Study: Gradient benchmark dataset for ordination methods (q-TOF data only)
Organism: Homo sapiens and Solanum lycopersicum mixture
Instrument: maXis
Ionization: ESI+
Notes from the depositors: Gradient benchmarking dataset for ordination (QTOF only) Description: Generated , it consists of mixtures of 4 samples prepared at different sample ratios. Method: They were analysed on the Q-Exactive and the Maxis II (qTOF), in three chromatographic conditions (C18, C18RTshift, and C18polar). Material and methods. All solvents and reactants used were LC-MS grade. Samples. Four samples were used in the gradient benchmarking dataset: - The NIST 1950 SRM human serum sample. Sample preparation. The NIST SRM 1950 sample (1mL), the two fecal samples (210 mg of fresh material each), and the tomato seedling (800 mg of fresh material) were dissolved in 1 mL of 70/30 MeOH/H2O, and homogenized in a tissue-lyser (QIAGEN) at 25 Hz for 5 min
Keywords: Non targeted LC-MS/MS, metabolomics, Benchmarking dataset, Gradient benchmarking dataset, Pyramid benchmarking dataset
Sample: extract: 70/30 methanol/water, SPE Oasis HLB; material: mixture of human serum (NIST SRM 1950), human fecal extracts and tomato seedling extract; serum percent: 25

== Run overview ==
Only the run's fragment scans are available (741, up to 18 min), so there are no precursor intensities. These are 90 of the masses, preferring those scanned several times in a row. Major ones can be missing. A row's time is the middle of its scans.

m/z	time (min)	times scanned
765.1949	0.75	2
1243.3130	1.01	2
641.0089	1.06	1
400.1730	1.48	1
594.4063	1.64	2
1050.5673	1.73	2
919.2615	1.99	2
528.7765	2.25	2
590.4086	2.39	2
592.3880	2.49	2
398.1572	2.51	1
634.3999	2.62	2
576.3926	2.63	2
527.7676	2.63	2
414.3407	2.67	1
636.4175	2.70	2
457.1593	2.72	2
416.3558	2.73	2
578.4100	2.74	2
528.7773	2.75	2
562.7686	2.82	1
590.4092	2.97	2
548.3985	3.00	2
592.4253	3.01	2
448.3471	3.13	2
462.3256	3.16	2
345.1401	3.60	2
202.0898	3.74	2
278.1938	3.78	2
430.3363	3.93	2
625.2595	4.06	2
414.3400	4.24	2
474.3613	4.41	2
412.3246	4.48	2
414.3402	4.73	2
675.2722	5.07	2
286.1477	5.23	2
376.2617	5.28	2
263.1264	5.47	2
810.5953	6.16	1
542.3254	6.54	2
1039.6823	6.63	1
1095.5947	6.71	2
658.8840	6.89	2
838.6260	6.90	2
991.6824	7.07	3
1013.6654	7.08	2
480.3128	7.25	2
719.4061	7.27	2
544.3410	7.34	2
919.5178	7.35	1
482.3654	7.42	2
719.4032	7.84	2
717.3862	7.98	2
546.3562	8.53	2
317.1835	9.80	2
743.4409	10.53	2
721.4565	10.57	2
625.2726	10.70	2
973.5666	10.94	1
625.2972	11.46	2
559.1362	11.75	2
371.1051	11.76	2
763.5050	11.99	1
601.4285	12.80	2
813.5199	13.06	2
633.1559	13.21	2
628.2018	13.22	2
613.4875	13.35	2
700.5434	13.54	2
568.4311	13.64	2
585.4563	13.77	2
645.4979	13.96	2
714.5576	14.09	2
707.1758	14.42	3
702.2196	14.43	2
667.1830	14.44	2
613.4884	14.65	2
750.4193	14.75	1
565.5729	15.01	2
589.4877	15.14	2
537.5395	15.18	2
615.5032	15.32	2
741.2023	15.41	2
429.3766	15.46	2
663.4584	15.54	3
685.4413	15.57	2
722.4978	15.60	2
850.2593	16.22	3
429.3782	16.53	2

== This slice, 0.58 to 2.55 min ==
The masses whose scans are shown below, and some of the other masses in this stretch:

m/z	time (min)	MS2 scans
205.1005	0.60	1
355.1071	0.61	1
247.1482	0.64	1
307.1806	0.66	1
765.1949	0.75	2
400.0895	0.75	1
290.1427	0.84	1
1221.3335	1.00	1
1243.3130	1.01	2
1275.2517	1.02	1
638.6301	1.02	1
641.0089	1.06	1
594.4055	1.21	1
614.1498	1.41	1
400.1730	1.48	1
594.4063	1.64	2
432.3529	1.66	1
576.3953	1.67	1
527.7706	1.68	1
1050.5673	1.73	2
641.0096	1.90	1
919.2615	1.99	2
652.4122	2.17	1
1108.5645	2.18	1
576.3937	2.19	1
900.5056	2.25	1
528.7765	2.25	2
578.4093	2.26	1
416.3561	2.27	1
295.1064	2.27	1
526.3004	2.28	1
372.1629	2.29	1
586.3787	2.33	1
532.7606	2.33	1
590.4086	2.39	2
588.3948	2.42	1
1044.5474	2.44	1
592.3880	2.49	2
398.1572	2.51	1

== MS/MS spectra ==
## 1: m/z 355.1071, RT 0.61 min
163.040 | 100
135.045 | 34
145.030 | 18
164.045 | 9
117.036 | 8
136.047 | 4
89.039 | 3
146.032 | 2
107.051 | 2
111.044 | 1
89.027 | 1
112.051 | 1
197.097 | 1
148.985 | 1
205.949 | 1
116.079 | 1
Likely Chlorogenic Acid, O=C(C=Cc1ccc(O)c(O)c1)OC1CC(O)(C(=O)O)CC(O)C1O (C16H18O9, [M+H]+). Class: Cinnamic acids and derivatives.
Chance of each structure for C16H18O9 [M+H]+:
86% Chlorogenic Acid, O=C(C=Cc1ccc(O)c(O)c1)OC1CC(O)(C(=O)O)CC(O)C1O
4% Cryptochlorogenic acid, O=C(C=Cc1ccc(O)c(O)c1)OC1C(O)CC(O)(C(=O)O)CC1O
10% something else
Peaks:
163.040 = C9H7O3+ caffeoyl acylium
145.030 = C9H5O2+
135.045 = C8H7O2+ (*C=Cc1ccc(O)c(O)c1)

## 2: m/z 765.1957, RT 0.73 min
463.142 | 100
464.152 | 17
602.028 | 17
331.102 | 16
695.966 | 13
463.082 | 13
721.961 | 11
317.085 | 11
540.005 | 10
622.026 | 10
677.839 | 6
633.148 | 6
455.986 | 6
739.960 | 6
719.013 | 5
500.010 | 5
Ion C32H38NaO20+, likely [M+Na]+ of C32H38O20; structure open. This scan alone may not settle the call.
Chance of each structure for C32H38O20 [M+Na]+:
10% Helicianeoide B, CC1OC(Oc2c(-c3ccc(O)c(O)c3)oc3cc(O)cc(O)c3c2=O)C(OC2OC(COC3OCC(O)C(O)C3O)C(O)C(O)C2O)C(O)C1O
7% CC1OC(OCC2OC(Oc3c(-c4ccc(O)c(O)c4)oc4cc(O)cc(O)c4c3=O)C(OC3OCC(O)(CO)C3O)C(O)C2O)C(O)C(O)C1O
7% CC1OC(OCC2OC(Oc3c(-c4ccc(O)c(O)c4)oc4cc(O)cc(O)c4c3=O)C(O)C(OC3OCC(O)C(O)C3O)C2O)C(O)C(O)C1O
7% Quercetin 3-O-xylosyl-rutinoside, CC1OC(OCC2OC(Oc3c(-c4ccc(O)c(O)c4)oc4cc(O)cc(O)c4c3=O)C(O)C(O)C2O)C(O)C(OC2OC(CO)C(O)C2O)C1O
3% quercetin 3-(2G-xylosylrutinoside), CC1OC(OCC2OC(Oc3c(-c4ccc(O)c(O)c4)oc4cc(O)cc(O)c4c3=O)C(OC3OCC(O)C(O)C3O)C(O)C2O)C(O)C(O)C1O
66% something else
Peaks:
331.102 = C12H20NaO9+
317.085 = C11H18NaO9+

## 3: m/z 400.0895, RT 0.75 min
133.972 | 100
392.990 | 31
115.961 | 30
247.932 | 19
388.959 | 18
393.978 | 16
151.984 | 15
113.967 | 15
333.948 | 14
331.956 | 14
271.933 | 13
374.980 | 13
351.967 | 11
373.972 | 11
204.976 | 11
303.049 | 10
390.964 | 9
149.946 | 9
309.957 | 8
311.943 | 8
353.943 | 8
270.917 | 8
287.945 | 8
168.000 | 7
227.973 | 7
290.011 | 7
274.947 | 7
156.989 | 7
Reads as inorganic or metal-containing ion.

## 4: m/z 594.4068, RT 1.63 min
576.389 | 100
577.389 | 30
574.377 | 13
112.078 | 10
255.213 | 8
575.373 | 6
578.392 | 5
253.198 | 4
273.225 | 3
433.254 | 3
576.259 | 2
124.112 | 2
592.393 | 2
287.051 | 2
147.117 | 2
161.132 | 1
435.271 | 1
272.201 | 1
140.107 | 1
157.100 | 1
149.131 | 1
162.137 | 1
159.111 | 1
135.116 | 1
Composition C33H56NO8+; not identified further. This scan alone may not settle the call.

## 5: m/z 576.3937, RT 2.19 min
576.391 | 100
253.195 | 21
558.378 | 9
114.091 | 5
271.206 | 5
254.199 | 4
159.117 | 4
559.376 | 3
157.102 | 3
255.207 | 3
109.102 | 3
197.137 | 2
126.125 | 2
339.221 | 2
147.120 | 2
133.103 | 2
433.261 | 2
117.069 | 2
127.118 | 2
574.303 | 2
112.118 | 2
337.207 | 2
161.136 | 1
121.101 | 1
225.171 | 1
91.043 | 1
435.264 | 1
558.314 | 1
Composition C33H54NO7+; not identified further. This scan alone may not settle the call.

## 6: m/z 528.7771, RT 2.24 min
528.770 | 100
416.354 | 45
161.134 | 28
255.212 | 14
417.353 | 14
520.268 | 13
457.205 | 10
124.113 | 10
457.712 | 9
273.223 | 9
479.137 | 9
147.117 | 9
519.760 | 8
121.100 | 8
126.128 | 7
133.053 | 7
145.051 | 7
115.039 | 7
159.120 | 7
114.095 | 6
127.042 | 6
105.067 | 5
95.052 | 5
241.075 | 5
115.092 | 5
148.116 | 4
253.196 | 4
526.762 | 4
Small ions: 161.134 C12H17+, 126.128 C8H16N+, 124.113 C8H14N+. Formula: undetermined. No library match.

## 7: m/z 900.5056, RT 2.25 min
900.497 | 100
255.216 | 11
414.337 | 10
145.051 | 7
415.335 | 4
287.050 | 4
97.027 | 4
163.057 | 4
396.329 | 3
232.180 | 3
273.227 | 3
Tentative composition C45H74NO17+. This scan alone may not settle the call.

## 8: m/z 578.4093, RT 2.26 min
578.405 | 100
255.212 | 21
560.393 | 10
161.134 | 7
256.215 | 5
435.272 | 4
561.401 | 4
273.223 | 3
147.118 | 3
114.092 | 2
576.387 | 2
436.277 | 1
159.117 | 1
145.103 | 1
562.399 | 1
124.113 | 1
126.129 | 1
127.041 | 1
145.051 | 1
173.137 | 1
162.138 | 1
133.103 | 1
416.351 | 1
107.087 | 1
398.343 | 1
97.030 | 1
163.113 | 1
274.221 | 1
Ion C33H56NO7+, likely [M+H]+ of C33H55NO7; structure open. Class: Steroids and steroid derivatives. This scan alone may not settle the call.
Chance of each structure for C33H55NO7 [M+H]+:
38% CC1CCC2(NC1)OC1CC3C4CCC5CC(OC6OC(CO)C(O)C(O)C6O)CCC5(C)C4CCC3(C)C1C2C
16% Capsicastrine, CC1CCC(C(C)C2C(O)CC3C4CC=C5CC(OC6OC(CO)C(O)C(O)C6O)CCC5(C)C4CCC32C)NC1
46% something else
Peaks:
578.405 = C33H56NO7+ (precursor)
273.223 = C19H29O+
255.212 = C19H27+
161.134 = C12H17+
159.117 = C12H15+
147.118 = C11H15+
126.129 = C8H16N+
124.113 = C8H14N+
114.092 = C6H12NO+

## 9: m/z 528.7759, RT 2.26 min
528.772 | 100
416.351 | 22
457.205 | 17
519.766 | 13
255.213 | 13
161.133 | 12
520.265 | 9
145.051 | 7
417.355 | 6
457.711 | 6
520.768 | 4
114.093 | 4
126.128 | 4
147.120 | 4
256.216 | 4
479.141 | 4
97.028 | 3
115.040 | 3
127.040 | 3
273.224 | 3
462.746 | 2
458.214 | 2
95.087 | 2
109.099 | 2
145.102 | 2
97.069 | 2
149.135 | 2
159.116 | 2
Small ions: 161.133 C12H17+, 145.102 C11H13+, 115.040 C5H7O3+, 114.093 C6H12NO+. Formula: undetermined. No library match.

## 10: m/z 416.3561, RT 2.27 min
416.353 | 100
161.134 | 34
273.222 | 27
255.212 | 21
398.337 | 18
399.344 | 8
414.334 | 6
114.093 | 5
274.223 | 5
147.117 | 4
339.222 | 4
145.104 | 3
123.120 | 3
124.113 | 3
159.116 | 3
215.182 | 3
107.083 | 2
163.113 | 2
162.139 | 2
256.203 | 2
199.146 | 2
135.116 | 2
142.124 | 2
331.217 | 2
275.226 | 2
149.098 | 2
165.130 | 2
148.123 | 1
[M+H]+ of C27H45NO2; best candidate, uncertain: Tomatidine, CC1CCC2(NC1)OC1CC3C4CCC5CC(O)CCC5(C)C4CCC3(C)C1C2C. Class: Steroids and steroid derivatives. This scan alone may not settle the call.
Chance of each structure for C27H45NO2 [M+H]+:
52% Tomatidine, CC1CCC2(NC1)OC1CC3C4CCC5CC(O)CCC5(C)C4CCC3(C)C1C2C
3% C=C(CN)CCC1OC2CC3C4CCC5CC(O)CCC5(C)C4CCC3(C)C2C1C
45% something else
Peaks:
416.353 = C27H46NO2+ (precursor)
273.222 = C19H29O+
255.212 = C19H27+
163.113 = C11H15O+
161.134 = C12H17+
149.098 = C10H13O+
147.117 = C11H15+
142.124 = C8H16NO+
124.113 = C8H14N+
114.093 = C6H12NO+

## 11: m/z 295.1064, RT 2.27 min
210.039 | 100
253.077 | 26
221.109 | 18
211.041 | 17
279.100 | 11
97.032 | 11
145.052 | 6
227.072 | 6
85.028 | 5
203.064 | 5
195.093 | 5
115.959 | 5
Tentative composition C11H19O9+. This scan alone may not settle the call.
Peaks:
85.028 = C4H5O2+

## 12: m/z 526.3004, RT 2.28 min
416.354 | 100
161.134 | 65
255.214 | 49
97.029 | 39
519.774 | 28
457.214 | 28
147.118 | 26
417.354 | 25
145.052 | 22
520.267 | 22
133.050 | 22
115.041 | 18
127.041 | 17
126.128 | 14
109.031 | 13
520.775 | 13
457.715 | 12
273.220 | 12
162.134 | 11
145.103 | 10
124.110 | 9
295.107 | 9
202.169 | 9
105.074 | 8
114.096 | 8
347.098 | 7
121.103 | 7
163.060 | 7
Small ions: 161.134 C12H17+, 147.118 C11H15+, 127.041 C6H7O3+, 126.128 C8H16N+, 121.103 C9H13+, 115.041 C5H7O3+. Formula: undetermined. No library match.

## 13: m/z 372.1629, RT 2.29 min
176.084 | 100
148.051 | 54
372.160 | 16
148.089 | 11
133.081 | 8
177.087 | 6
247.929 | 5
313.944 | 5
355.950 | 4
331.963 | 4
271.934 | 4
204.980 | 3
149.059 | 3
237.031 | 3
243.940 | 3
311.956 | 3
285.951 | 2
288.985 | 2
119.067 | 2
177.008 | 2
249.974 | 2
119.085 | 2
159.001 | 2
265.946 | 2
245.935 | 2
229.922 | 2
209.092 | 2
[M+H]+ of C19H22ClN5O; best candidate, uncertain: Trazodone, O=c1n(CCCN2CCN(c3cccc(Cl)c3)CC2)nc2ccccn12. This scan alone may not settle the call.
Chance of each structure for C19H22ClN5O [M+H]+:
51% Trazodone, O=c1n(CCCN2CCN(c3cccc(Cl)c3)CC2)nc2ccccn12
7% O=c1n(CCCN2CCN(c3ccc(Cl)cc3)CC2)nc2ccccn12
3% O=c1n(CCCN2CCN(c3ccccc3Cl)CC2)nc2ccccn12
39% something else
Peaks:
372.160 = C19H23ClN5O+ (precursor)
176.084 = C9H10N3O+
148.089 = C8H10N3+
148.051 = C7H6N3O+

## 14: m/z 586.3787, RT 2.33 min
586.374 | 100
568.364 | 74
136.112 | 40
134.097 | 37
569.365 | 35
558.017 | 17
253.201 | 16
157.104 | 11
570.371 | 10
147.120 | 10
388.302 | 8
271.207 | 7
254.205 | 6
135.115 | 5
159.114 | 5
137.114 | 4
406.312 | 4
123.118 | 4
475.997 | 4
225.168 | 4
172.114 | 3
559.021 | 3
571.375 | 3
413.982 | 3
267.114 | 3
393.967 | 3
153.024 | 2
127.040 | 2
Ion C34H52NO7+, likely [M+H]+ of C34H51NO7; structure open.
Peaks:
586.374 = C34H52NO7+ (precursor)
568.364 = C34H50NO6+
406.312 = C28H40NO+
388.302 = C28H38N+
271.207 = C19H27O+
172.114 = C12H14N+
136.112 = C9H14N+
134.097 = C9H12N+
123.118 = C9H15+

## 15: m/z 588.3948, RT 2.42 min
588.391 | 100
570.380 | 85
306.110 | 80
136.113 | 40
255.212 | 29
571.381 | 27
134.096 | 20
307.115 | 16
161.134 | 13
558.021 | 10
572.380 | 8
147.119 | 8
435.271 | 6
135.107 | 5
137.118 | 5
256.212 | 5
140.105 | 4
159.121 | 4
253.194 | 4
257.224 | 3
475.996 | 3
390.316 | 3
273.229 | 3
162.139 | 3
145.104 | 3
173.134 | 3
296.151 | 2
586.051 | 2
Small ions: 161.134 C12H17+, 136.113 C9H14N+, 134.096 C9H12N+. Formula: undetermined. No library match.

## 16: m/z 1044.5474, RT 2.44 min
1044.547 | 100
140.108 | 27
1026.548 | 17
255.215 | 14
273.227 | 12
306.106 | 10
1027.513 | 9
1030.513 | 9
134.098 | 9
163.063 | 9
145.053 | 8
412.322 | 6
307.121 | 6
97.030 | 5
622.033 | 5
Small ions: 140.108 C8H14NO+, 134.098 C9H12N+. Formula: undetermined. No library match.

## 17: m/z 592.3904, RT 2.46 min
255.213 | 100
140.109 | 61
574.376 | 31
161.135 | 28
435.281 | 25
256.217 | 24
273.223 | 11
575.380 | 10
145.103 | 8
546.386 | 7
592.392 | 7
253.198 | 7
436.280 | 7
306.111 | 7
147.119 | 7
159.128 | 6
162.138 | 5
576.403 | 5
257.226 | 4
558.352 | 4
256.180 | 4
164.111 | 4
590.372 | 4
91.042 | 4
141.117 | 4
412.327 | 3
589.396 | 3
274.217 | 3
Tentative composition C33H54NO8+. This scan alone may not settle the call.

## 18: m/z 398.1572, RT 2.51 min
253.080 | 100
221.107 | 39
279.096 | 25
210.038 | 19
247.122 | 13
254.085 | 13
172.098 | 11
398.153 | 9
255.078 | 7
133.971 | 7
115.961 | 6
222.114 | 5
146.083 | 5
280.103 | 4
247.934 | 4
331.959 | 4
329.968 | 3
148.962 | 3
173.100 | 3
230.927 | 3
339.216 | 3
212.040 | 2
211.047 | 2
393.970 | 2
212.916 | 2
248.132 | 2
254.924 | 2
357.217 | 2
Likely O=C(O)COCCN1CCN(C2=Nc3ccccc3Sc3ccccc32)CC1 (C21H23N3O3S, [M+H]+).
Chance of each structure for C21H23N3O3S [M+H]+:
72% O=C(O)COCCN1CCN(C2=Nc3ccccc3Sc3ccccc32)CC1
28% something else
Peaks:
398.153 = C21H24N3O3S+ (precursor)
279.096 = C17H15N2S+
255.078 = C14H11N2O3+
253.080 = C15H13N2S+
247.122 = C14H17NO3+•
222.114 = C12H16NO3+
221.107 = C12H15NO3+•
210.038 = C13H8NS+ (*C1=Nc2ccccc2Sc2ccccc21)
172.098 = C8H14NO3+

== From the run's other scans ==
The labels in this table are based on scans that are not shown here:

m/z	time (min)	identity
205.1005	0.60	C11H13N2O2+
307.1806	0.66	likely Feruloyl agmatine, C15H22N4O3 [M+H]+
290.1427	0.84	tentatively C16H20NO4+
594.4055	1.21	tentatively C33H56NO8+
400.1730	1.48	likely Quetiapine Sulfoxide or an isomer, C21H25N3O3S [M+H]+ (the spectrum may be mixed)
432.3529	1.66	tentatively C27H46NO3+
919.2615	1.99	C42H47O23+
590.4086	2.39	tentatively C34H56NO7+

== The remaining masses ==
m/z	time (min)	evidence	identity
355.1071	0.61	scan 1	likely Chlorogenic Acid, C16H18O9 [M+H]+
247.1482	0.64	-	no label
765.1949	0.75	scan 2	probably C32H38O20 [M+Na]+
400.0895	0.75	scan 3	probably an inorganic or metal-containing ion
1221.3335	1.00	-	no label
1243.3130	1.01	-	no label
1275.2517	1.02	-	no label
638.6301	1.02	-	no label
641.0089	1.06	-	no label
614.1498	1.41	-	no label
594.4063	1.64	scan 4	probably C33H56NO8+
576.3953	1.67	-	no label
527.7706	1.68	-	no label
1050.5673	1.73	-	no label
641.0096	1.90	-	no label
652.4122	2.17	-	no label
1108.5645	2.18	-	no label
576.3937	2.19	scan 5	probably C33H54NO7+
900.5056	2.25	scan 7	tentatively C45H74NO17+
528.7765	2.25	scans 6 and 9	no label
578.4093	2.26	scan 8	probably C33H55NO7 [M+H]+
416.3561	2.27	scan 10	tentatively Tomatidine, C27H45NO2 [M+H]+
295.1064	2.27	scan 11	tentatively C11H19O9+
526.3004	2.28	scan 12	no label
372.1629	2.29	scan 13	tentatively Trazodone, C19H22ClN5O [M+H]+
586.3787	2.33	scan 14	probably C34H51NO7 [M+H]+
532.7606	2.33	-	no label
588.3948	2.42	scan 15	no label
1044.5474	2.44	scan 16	no label
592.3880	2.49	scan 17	tentatively C33H54NO8+
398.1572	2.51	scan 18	likely O=C(O)COCCN1CCN(C2=Nc3ccccc3Sc3ccccc32)CC1, C21H23N3O3S [M+H]+